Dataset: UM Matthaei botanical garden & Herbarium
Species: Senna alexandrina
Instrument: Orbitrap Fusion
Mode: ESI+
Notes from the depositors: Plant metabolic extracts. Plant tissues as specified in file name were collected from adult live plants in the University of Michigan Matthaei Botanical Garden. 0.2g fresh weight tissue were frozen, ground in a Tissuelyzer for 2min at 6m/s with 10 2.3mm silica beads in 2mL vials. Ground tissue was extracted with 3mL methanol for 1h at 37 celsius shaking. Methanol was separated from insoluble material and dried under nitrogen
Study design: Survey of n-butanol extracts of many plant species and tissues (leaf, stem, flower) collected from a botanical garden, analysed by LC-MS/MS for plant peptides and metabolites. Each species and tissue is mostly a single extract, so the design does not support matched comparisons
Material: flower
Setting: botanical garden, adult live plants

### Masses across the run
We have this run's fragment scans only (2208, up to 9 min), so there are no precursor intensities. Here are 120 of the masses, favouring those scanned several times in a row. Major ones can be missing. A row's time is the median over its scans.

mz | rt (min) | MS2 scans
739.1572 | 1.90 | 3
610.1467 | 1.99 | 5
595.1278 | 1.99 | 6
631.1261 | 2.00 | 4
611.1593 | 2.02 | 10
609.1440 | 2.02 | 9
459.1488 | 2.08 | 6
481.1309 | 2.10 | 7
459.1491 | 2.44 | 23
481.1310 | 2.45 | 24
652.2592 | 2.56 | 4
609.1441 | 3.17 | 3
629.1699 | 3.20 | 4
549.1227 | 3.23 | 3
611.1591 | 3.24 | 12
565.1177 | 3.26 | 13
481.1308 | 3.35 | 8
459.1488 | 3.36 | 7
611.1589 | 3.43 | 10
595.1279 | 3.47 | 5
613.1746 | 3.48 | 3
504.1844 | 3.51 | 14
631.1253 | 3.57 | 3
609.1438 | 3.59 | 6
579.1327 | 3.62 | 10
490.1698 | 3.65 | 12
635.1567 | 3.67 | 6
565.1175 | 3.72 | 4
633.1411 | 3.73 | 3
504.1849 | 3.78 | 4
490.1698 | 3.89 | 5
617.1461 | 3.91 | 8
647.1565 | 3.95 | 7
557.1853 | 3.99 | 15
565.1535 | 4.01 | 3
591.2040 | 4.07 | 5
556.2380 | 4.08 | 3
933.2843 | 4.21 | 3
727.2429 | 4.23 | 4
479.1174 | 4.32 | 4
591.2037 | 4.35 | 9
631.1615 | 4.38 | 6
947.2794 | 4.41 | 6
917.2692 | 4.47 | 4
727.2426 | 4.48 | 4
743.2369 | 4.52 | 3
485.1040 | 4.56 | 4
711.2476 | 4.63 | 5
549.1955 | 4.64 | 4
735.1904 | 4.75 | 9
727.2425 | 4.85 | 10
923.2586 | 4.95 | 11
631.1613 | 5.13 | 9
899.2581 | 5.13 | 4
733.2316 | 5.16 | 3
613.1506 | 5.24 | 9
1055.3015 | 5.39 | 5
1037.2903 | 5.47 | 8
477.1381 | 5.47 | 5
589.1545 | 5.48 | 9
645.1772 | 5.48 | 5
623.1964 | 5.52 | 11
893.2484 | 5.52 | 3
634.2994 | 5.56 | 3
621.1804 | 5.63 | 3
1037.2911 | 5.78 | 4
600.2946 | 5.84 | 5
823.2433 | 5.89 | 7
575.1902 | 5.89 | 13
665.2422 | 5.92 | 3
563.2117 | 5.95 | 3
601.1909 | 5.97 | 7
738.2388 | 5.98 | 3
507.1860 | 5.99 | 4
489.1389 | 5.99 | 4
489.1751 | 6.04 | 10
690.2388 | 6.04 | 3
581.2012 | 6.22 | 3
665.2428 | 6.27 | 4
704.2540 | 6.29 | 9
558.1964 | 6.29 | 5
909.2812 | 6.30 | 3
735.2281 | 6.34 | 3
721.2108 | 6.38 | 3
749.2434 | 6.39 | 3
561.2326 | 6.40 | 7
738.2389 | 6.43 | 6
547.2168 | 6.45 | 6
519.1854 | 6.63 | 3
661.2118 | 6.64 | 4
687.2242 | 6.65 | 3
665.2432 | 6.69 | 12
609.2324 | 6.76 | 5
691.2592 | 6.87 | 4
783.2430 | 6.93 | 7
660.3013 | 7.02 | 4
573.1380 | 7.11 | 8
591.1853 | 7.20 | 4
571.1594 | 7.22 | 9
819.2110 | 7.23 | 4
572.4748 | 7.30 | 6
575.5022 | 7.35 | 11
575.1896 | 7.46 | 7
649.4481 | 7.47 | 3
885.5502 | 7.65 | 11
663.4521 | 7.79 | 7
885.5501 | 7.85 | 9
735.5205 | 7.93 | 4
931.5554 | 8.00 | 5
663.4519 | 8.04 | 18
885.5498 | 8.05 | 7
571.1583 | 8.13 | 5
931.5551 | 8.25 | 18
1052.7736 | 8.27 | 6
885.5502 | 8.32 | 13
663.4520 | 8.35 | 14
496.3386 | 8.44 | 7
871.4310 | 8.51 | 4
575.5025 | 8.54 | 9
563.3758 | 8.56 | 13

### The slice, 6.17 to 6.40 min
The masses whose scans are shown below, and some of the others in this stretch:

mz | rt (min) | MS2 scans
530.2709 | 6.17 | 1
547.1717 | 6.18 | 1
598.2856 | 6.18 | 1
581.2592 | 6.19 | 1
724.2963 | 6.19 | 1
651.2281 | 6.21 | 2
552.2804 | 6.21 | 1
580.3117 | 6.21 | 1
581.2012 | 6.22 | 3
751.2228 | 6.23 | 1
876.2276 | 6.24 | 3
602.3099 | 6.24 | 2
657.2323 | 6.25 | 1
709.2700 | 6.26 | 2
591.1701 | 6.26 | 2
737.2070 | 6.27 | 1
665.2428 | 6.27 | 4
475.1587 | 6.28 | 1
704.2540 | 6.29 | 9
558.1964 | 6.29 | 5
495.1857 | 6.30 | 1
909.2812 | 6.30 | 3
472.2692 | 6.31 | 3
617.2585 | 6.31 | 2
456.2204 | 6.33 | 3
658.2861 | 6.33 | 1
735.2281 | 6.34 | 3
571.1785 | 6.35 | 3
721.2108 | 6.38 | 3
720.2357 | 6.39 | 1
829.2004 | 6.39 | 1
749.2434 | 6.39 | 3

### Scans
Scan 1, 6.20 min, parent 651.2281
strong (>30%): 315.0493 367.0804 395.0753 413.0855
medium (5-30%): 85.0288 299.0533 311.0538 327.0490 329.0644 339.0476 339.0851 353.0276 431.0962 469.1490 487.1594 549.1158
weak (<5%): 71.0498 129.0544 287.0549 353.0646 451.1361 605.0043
Ion formula probably C31H39O15+. This scan alone may not settle the call.
Annotated peaks:
487.1594 C25H27O10+
469.1490 C25H25O9+
431.0962 C21H19O10+
413.0855 C21H17O9+
367.0804 C20H15O7+
339.0851 C19H15O6+
329.0644 C17H13O7+
327.0490 C17H11O7+
315.0493 C16H11O7+
311.0538 C17H11O6+
85.0288 C4H5O2+

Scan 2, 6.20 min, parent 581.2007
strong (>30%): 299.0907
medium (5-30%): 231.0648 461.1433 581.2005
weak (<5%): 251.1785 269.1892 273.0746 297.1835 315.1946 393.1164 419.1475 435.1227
Ion formula probably C31H33O11+. This scan alone may not settle the call.
Annotated peaks:
581.2005 C31H33O11+ precursor
461.1433 C23H25O10+
299.0907 C17H15O5+
231.0648 C13H11O4+

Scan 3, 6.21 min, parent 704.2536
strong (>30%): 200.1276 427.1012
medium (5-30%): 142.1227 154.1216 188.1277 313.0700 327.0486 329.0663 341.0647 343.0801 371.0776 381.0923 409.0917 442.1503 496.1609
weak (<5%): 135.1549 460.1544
Ion C34H42NO15+, likely [M+H]+ of C34H41NO15; structure open.
Annotated peaks:
496.1609 C26H26NO9+
442.1503 C23H24NO8+
427.1012 C22H19O9+
409.0917 C22H17O8+
371.0776 C19H15O8+
343.0801 C18H15O7+
341.0647 C18H13O7+
329.0663 C17H13O7+
327.0486 C17H11O7+
313.0700 C17H13O6+
200.1276 C10H18NO3+
188.1277 C9H18NO3+
142.1227 C8H16NO+

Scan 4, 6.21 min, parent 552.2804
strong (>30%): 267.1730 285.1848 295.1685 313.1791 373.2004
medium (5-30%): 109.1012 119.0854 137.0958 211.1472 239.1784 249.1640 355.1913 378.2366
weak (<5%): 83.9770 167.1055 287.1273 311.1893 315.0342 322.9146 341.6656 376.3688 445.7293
Ion C28H42NO10+, likely [M+NH4]+ of C28H38O10; structure open. Likely class: Prenol lipids.
Annotated peaks:
373.2004 C22H29O5+
355.1913 C22H27O4+
313.1791 C20H25O3+
295.1685 C20H23O2+
285.1848 C19H25O2+
249.1640 C19H21+
239.1784 C18H23+
137.0958 C9H13O+
119.0854 C9H11+
109.1012 C8H13+
Structure candidates for C28H38O10 [M+NH4]+, most likely first:
C=C1C(OC(C)=O)CC(=O)C(C)(C)C=CC(C)C(=O)C2(OC(C)=O)CC(C)C(OC(C)=O)C2C1OC(C)=O: 0.17
CC(=O)OC1CC2C(C)C(=O)C3(C(OC(C)=O)CC4C5(C)CCCC4(C(OC(C)=O)OC5)C13)C2OC(C)=O: 0.08
CC(=O)OC1CC2C3OC(=O)C4C(OC(C)=O)CCC(C)(C(OC(C)=O)C(OC(C)=O)C(=C1C)C2(C)C)C34: 0.06
none of these: 0.69

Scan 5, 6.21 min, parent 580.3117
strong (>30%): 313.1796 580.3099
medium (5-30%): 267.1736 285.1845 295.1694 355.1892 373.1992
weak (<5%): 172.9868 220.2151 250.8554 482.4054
Ion formula C30H46NO10+; adduct and structure open. Likely class: Prenol lipids.
Annotated peaks:
580.3099 C30H46NO10+ precursor
355.1892 C22H27O4+
313.1796 C20H25O3+
295.1694 C20H23O2+
285.1845 C19H25O2+
267.1736 C19H23O+

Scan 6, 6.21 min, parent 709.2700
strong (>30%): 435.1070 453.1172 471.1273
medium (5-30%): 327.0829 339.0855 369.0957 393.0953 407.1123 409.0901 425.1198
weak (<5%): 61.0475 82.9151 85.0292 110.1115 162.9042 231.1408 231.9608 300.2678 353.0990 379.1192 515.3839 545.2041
Ion formula probably C34H45O16+. Another ion of the same compound would help confirm this. Some main peaks are unassigned, so the spectrum may be mixed.

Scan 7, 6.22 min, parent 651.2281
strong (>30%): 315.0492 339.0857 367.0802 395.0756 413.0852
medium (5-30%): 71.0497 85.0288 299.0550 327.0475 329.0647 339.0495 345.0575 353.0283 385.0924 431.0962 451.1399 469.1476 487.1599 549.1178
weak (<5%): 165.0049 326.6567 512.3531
Ion formula probably C31H39O15+. This scan alone may not settle the call.
Annotated peaks:
487.1599 C25H27O10+
469.1476 C25H25O9+
431.0962 C21H19O10+
413.0852 C21H17O9+
385.0924 C20H17O8+
367.0802 C20H15O7+
339.0857 C19H15O6+
339.0495 C18H11O7+
329.0647 C17H13O7+
315.0492 C16H11O7+
299.0550 C16H11O6+
85.0288 C4H5O2+
71.0497 C4H7O+

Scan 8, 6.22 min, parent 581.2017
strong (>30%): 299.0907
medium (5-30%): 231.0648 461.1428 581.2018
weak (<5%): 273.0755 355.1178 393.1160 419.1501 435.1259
Ion formula probably C31H33O11+. This scan alone may not settle the call.
Annotated peaks:
581.2018 C31H33O11+ precursor
461.1428 C23H25O10+
299.0907 C17H15O5+
231.0648 C13H11O4+

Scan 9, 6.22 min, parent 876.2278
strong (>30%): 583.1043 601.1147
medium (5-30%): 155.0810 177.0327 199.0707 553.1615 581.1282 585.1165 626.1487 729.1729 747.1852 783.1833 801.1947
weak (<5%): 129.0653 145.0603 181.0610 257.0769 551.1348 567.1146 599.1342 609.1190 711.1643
Precursor loses C2H5NO2 to 801.1947, C5H7NO3 to 747.1852.

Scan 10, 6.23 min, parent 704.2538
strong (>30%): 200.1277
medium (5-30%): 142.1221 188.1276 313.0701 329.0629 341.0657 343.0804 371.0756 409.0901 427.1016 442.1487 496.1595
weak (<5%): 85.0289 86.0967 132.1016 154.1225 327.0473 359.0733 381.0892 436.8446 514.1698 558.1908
Ion C34H42NO15+, likely [M+H]+ of C34H41NO15; structure open.
Annotated peaks:
496.1595 C26H26NO9+
442.1487 C23H24NO8+
427.1016 C22H19O9+
409.0901 C22H17O8+
371.0756 C19H15O8+
343.0804 C18H15O7+
341.0657 C18H13O7+
313.0701 C17H13O6+
200.1277 C10H18NO3+
188.1276 C9H18NO3+
142.1221 C8H16NO+
86.0967 C5H12N+

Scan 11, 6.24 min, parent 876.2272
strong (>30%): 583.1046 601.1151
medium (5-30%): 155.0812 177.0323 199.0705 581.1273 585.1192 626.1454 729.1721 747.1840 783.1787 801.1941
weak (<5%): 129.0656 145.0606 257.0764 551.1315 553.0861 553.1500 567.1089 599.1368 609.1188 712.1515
Precursor loses C2H5NO2 to 801.1941, C5H7NO3 to 747.1840.

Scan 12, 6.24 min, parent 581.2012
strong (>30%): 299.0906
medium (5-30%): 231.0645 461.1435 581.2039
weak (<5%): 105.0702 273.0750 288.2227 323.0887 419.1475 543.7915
Ion formula probably C31H33O11+. This scan alone may not settle the call.
Annotated peaks:
581.2039 C31H33O11+ precursor
461.1435 C23H25O10+
299.0906 C17H15O5+
231.0645 C13H11O4+

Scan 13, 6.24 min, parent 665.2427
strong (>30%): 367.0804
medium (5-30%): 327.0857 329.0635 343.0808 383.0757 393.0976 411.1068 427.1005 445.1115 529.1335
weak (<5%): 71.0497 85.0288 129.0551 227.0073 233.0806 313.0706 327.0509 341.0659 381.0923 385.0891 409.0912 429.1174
Ion C32H41O15+, likely [M+H]+ of C32H40O15; structure open. This scan alone may not settle the call.
Annotated peaks:
445.1115 C22H21O10+
427.1005 C22H19O9+
411.1068 C22H19O8+
383.0757 C20H15O8+
367.0804 C20H15O7+
343.0808 C18H15O7+
327.0857 C18H15O6+
313.0706 C17H13O6+

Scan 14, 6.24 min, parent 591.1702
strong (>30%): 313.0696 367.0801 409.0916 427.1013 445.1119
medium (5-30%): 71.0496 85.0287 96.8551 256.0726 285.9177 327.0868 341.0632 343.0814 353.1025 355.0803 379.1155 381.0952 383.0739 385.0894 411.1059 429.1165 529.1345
Ion C28H31O14+, likely [M+H]+ of C28H30O14; structure open. Likely class: Flavonoids.
Annotated peaks:
529.1345 C26H25O12+
445.1119 C22H21O10+
429.1165 C22H21O9+
427.1013 C22H19O9+
411.1059 C22H19O8+
409.0916 C22H17O8+
381.0952 C21H17O7+
367.0801 C20H15O7+
355.0803 C19H15O7+
353.1025 C20H17O6+
343.0814 C18H15O7+
327.0868 C18H15O6+
313.0696 C17H13O6+
85.0287 C4H5O2+
71.0496 C4H7O+

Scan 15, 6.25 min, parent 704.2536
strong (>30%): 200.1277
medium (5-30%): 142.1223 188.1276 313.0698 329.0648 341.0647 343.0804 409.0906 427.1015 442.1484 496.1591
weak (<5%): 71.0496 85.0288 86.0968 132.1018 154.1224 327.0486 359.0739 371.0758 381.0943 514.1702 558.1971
Ion C34H42NO15+, likely [M+H]+ of C34H41NO15; structure open.
Annotated peaks:
496.1591 C26H26NO9+
442.1484 C23H24NO8+
427.1015 C22H19O9+
409.0906 C22H17O8+
371.0758 C19H15O8+
343.0804 C18H15O7+
341.0647 C18H13O7+
329.0648 C17H13O7+
313.0698 C17H13O6+
200.1277 C10H18NO3+
188.1276 C9H18NO3+
142.1223 C8H16NO+
132.1018 C6H14NO2+

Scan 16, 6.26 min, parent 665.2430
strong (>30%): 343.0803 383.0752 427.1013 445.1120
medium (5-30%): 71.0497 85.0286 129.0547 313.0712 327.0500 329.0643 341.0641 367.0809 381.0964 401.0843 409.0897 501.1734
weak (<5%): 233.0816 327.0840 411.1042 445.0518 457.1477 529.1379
Ion C32H41O15+, likely [M+H]+ of C32H40O15; structure open.
Annotated peaks:
501.1734 C26H29O10+
457.1477 C24H25O9+
445.1120 C22H21O10+
427.1013 C22H19O9+
383.0752 C20H15O8+
381.0964 C21H17O7+
367.0809 C20H15O7+
343.0803 C18H15O7+
329.0643 C17H13O7+
327.0500 C17H11O7+
313.0712 C17H13O6+
129.0547 C6H9O3+
85.0286 C4H5O2+
71.0497 C4H7O+

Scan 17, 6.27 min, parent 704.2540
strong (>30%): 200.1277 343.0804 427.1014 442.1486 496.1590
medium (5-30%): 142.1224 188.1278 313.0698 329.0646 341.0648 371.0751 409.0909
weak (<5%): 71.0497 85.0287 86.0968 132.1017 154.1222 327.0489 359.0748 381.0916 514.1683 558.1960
Ion C34H42NO15+, likely [M+H]+ of C34H41NO15; structure open.
Annotated peaks:
558.1960 C28H32NO11+
496.1590 C26H26NO9+
442.1486 C23H24NO8+
427.1014 C22H19O9+
409.0909 C22H17O8+
371.0751 C19H15O8+
343.0804 C18H15O7+
341.0648 C18H13O7+
329.0646 C17H13O7+
327.0489 C17H11O7+
313.0698 C17H13O6+
200.1277 C10H18NO3+
188.1278 C9H18NO3+
154.1222 C9H16NO+
142.1224 C8H16NO+
132.1017 C6H14NO2+

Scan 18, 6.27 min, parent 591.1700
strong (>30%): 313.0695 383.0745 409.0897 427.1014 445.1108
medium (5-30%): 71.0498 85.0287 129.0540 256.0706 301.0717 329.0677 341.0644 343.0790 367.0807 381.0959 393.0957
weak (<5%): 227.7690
Ion C28H31O14+, likely [M+H]+ of C28H30O14; structure open. Likely class: Flavonoids.
Annotated peaks:
427.1014 C22H19O9+
393.0957 C22H17O7+
383.0745 C20H15O8+
381.0959 C21H17O7+
367.0807 C20H15O7+
341.0644 C18H13O7+
329.0677 C17H13O7+
313.0695 C17H13O6+
301.0717 C16H13O6+
129.0540 C6H9O3+
85.0287 C4H5O2+
71.0498 C4H7O+
Structure candidates for C28H30O14 [M+H]+, most likely first:
COc1cc(-c2cc(=O)c3c(O)c(C4OC(C)C(O)C(=O)C4OC4OC(C)C(O)C(O)C4O)c(O)cc3o2)ccc1O (in silico): 0.12
none of these: 0.88

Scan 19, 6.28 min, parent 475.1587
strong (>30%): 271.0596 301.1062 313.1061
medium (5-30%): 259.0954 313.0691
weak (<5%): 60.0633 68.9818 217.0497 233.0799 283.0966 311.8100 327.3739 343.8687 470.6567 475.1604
Precursor loses C6H10O5 to 313.1061. Candidate ion formulas, none certain: C24H27O10+, score 0.57. The first would be C24H26O10 as [M+H]+. Under C24H27O10+: peaks explained: 313.1061 C18H17O5+, 301.1062 C17H17O5+, 283.0966 C17H15O4+, 271.0596 C15H11O5+, 259.0954 C15H15O4+, 233.0799 C13H13O4+.

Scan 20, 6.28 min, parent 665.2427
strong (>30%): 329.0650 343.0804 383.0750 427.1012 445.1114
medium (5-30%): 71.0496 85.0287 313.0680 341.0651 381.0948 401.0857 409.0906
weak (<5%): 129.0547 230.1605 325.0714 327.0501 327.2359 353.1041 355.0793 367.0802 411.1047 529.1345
Ion C32H41O15+, likely [M+H]+ of C32H40O15; structure open.
Annotated peaks:
445.1114 C22H21O10+
427.1012 C22H19O9+
401.0857 C20H17O9+
383.0750 C20H15O8+
343.0804 C18H15O7+
341.0651 C18H13O7+
329.0650 C17H13O7+
85.0287 C4H5O2+
71.0496 C4H7O+

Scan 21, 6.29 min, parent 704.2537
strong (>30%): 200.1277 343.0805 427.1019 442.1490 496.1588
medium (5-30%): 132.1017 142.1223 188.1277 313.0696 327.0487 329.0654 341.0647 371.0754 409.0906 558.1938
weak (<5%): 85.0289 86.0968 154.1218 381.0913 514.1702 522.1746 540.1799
Ion C34H42NO15+, likely [M+H]+ of C34H41NO15; structure open.
Annotated peaks:
522.1746 C28H28NO9+
514.1702 C26H28NO10+
496.1588 C26H26NO9+
442.1490 C23H24NO8+
427.1019 C22H19O9+
409.0906 C22H17O8+
371.0754 C19H15O8+
343.0805 C18H15O7+
341.0647 C18H13O7+
329.0654 C17H13O7+
327.0487 C17H11O7+
313.0696 C17H13O6+
200.1277 C10H18NO3+
188.1277 C9H18NO3+
142.1223 C8H16NO+
132.1017 C6H14NO2+
86.0968 C5H12N+

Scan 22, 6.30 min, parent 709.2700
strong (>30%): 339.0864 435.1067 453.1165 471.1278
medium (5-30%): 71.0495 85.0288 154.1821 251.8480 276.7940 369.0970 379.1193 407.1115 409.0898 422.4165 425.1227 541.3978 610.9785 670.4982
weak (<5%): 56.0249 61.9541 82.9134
Fragments with one fitting formula: 85.0288 C4H5O2+, 71.0495 C4H7O+.

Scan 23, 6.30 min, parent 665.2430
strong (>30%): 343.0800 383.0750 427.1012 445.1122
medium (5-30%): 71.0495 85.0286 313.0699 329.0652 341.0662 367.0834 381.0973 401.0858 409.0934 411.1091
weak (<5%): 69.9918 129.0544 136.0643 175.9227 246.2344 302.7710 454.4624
Ion C32H41O15+, likely [M+H]+ of C32H40O15; structure open.
Annotated peaks:
445.1122 C22H21O10+
427.1012 C22H19O9+
411.1091 C22H19O8+
401.0858 C20H17O9+
383.0750 C20H15O8+
381.0973 C21H17O7+
367.0834 C20H15O7+
343.0800 C18H15O7+
341.0662 C18H13O7+
329.0652 C17H13O7+
313.0699 C17H13O6+
129.0544 C6H9O3+
85.0286 C4H5O2+
71.0495 C4H7O+

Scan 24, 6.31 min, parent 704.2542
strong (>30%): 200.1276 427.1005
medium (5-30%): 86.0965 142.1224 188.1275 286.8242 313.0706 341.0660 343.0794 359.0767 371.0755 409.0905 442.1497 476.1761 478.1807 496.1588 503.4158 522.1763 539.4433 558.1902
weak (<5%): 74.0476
Ion formula probably C34H42NO15+.
Annotated peaks:
522.1763 C28H28NO9+
496.1588 C26H26NO9+
476.1761 C20H30NO12+
442.1497 C23H24NO8+
409.0905 C22H17O8+
371.0755 C19H15O8+
359.0767 C18H15O8+
341.0660 C18H13O7+
313.0706 C17H13O6+
200.1276 C10H18NO3+
188.1275 C9H18NO3+
142.1224 C8H16NO+
86.0965 C5H12N+

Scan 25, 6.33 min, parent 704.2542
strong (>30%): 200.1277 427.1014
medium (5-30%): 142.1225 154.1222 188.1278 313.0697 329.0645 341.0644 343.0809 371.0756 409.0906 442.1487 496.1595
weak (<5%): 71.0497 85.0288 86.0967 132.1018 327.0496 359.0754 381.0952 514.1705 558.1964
Ion C34H42NO15+, likely [M+H]+ of C34H41NO15; structure open.
Annotated peaks:
558.1964 C28H32NO11+
496.1595 C26H26NO9+
442.1487 C23H24NO8+
427.1014 C22H19O9+
409.0906 C22H17O8+
371.0756 C19H15O8+
343.0809 C18H15O7+
341.0644 C18H13O7+
329.0645 C17H13O7+
327.0496 C17H11O7+
313.0697 C17H13O6+
200.1277 C10H18NO3+
188.1278 C9H18NO3+
154.1222 C9H16NO+
142.1225 C8H16NO+
132.1018 C6H14NO2+
86.0967 C5H12N+

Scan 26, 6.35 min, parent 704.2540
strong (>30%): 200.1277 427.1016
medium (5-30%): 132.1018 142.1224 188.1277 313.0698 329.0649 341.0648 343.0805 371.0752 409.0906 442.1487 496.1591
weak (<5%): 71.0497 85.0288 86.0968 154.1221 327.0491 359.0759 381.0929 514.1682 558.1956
Ion C34H42NO15+, likely [M+H]+ of C34H41NO15; structure open.
Annotated peaks:
496.1591 C26H26NO9+
442.1487 C23H24NO8+
427.1016 C22H19O9+
409.0906 C22H17O8+
371.0752 C19H15O8+
343.0805 C18H15O7+
341.0648 C18H13O7+
329.0649 C17H13O7+
327.0491 C17H11O7+
313.0698 C17H13O6+
200.1277 C10H18NO3+
188.1277 C9H18NO3+
154.1221 C9H16NO+
142.1224 C8H16NO+
132.1018 C6H14NO2+
86.0968 C5H12N+

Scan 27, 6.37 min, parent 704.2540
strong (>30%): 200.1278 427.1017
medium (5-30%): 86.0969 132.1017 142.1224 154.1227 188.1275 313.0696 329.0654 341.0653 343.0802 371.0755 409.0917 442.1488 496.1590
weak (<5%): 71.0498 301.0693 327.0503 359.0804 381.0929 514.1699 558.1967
Ion C34H42NO15+, likely [M+H]+ of C34H41NO15; structure open.
Annotated peaks:
558.1967 C28H32NO11+
514.1699 C26H28NO10+
496.1590 C26H26NO9+
442.1488 C23H24NO8+
427.1017 C22H19O9+
409.0917 C22H17O8+
371.0755 C19H15O8+
343.0802 C18H15O7+
341.0653 C18H13O7+
329.0654 C17H13O7+
327.0503 C17H11O7+
313.0696 C17H13O6+
200.1278 C10H18NO3+
188.1275 C9H18NO3+
154.1227 C9H16NO+
142.1224 C8H16NO+
132.1017 C6H14NO2+
86.0969 C5H12N+

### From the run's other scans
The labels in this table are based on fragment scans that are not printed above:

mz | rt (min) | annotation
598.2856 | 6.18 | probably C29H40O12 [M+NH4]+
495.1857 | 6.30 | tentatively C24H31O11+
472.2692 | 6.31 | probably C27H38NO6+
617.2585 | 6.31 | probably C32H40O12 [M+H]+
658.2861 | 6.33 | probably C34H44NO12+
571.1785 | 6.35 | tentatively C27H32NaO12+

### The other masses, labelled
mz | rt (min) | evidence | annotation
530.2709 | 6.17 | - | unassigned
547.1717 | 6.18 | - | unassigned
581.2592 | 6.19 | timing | probably [M+H]+ of the molecule that gives 598.2856 (C29H40O12)
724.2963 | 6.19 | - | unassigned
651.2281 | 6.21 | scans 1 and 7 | tentatively C31H39O15+
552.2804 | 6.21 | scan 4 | probably C28H38O10 [M+NH4]+
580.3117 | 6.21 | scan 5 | C30H46NO10+
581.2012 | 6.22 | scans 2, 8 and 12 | tentatively C31H33O11+
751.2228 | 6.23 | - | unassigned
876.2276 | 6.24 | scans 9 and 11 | unassigned
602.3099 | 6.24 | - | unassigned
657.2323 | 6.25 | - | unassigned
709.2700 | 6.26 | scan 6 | tentatively C34H45O16+ (the spectrum may be mixed)
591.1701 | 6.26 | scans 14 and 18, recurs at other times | probably C28H30O14 [M+H]+ (perhaps background, or a peak's tail)
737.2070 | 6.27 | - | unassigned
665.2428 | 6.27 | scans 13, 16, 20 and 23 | probably C32H40O15 [M+H]+
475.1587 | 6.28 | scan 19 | unassigned
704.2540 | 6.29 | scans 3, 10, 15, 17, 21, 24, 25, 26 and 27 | probably C34H41NO15 [M+H]+
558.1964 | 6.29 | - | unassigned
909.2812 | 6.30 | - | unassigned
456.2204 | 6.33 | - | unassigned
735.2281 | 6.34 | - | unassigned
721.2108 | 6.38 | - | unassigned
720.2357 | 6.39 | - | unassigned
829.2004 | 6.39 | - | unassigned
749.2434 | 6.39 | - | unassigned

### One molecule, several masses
- At 6.18 min, 2 masses probably come from one molecule, C29H40O12: 598.2856 [M+NH4]+ and 581.2592 [M+H]+.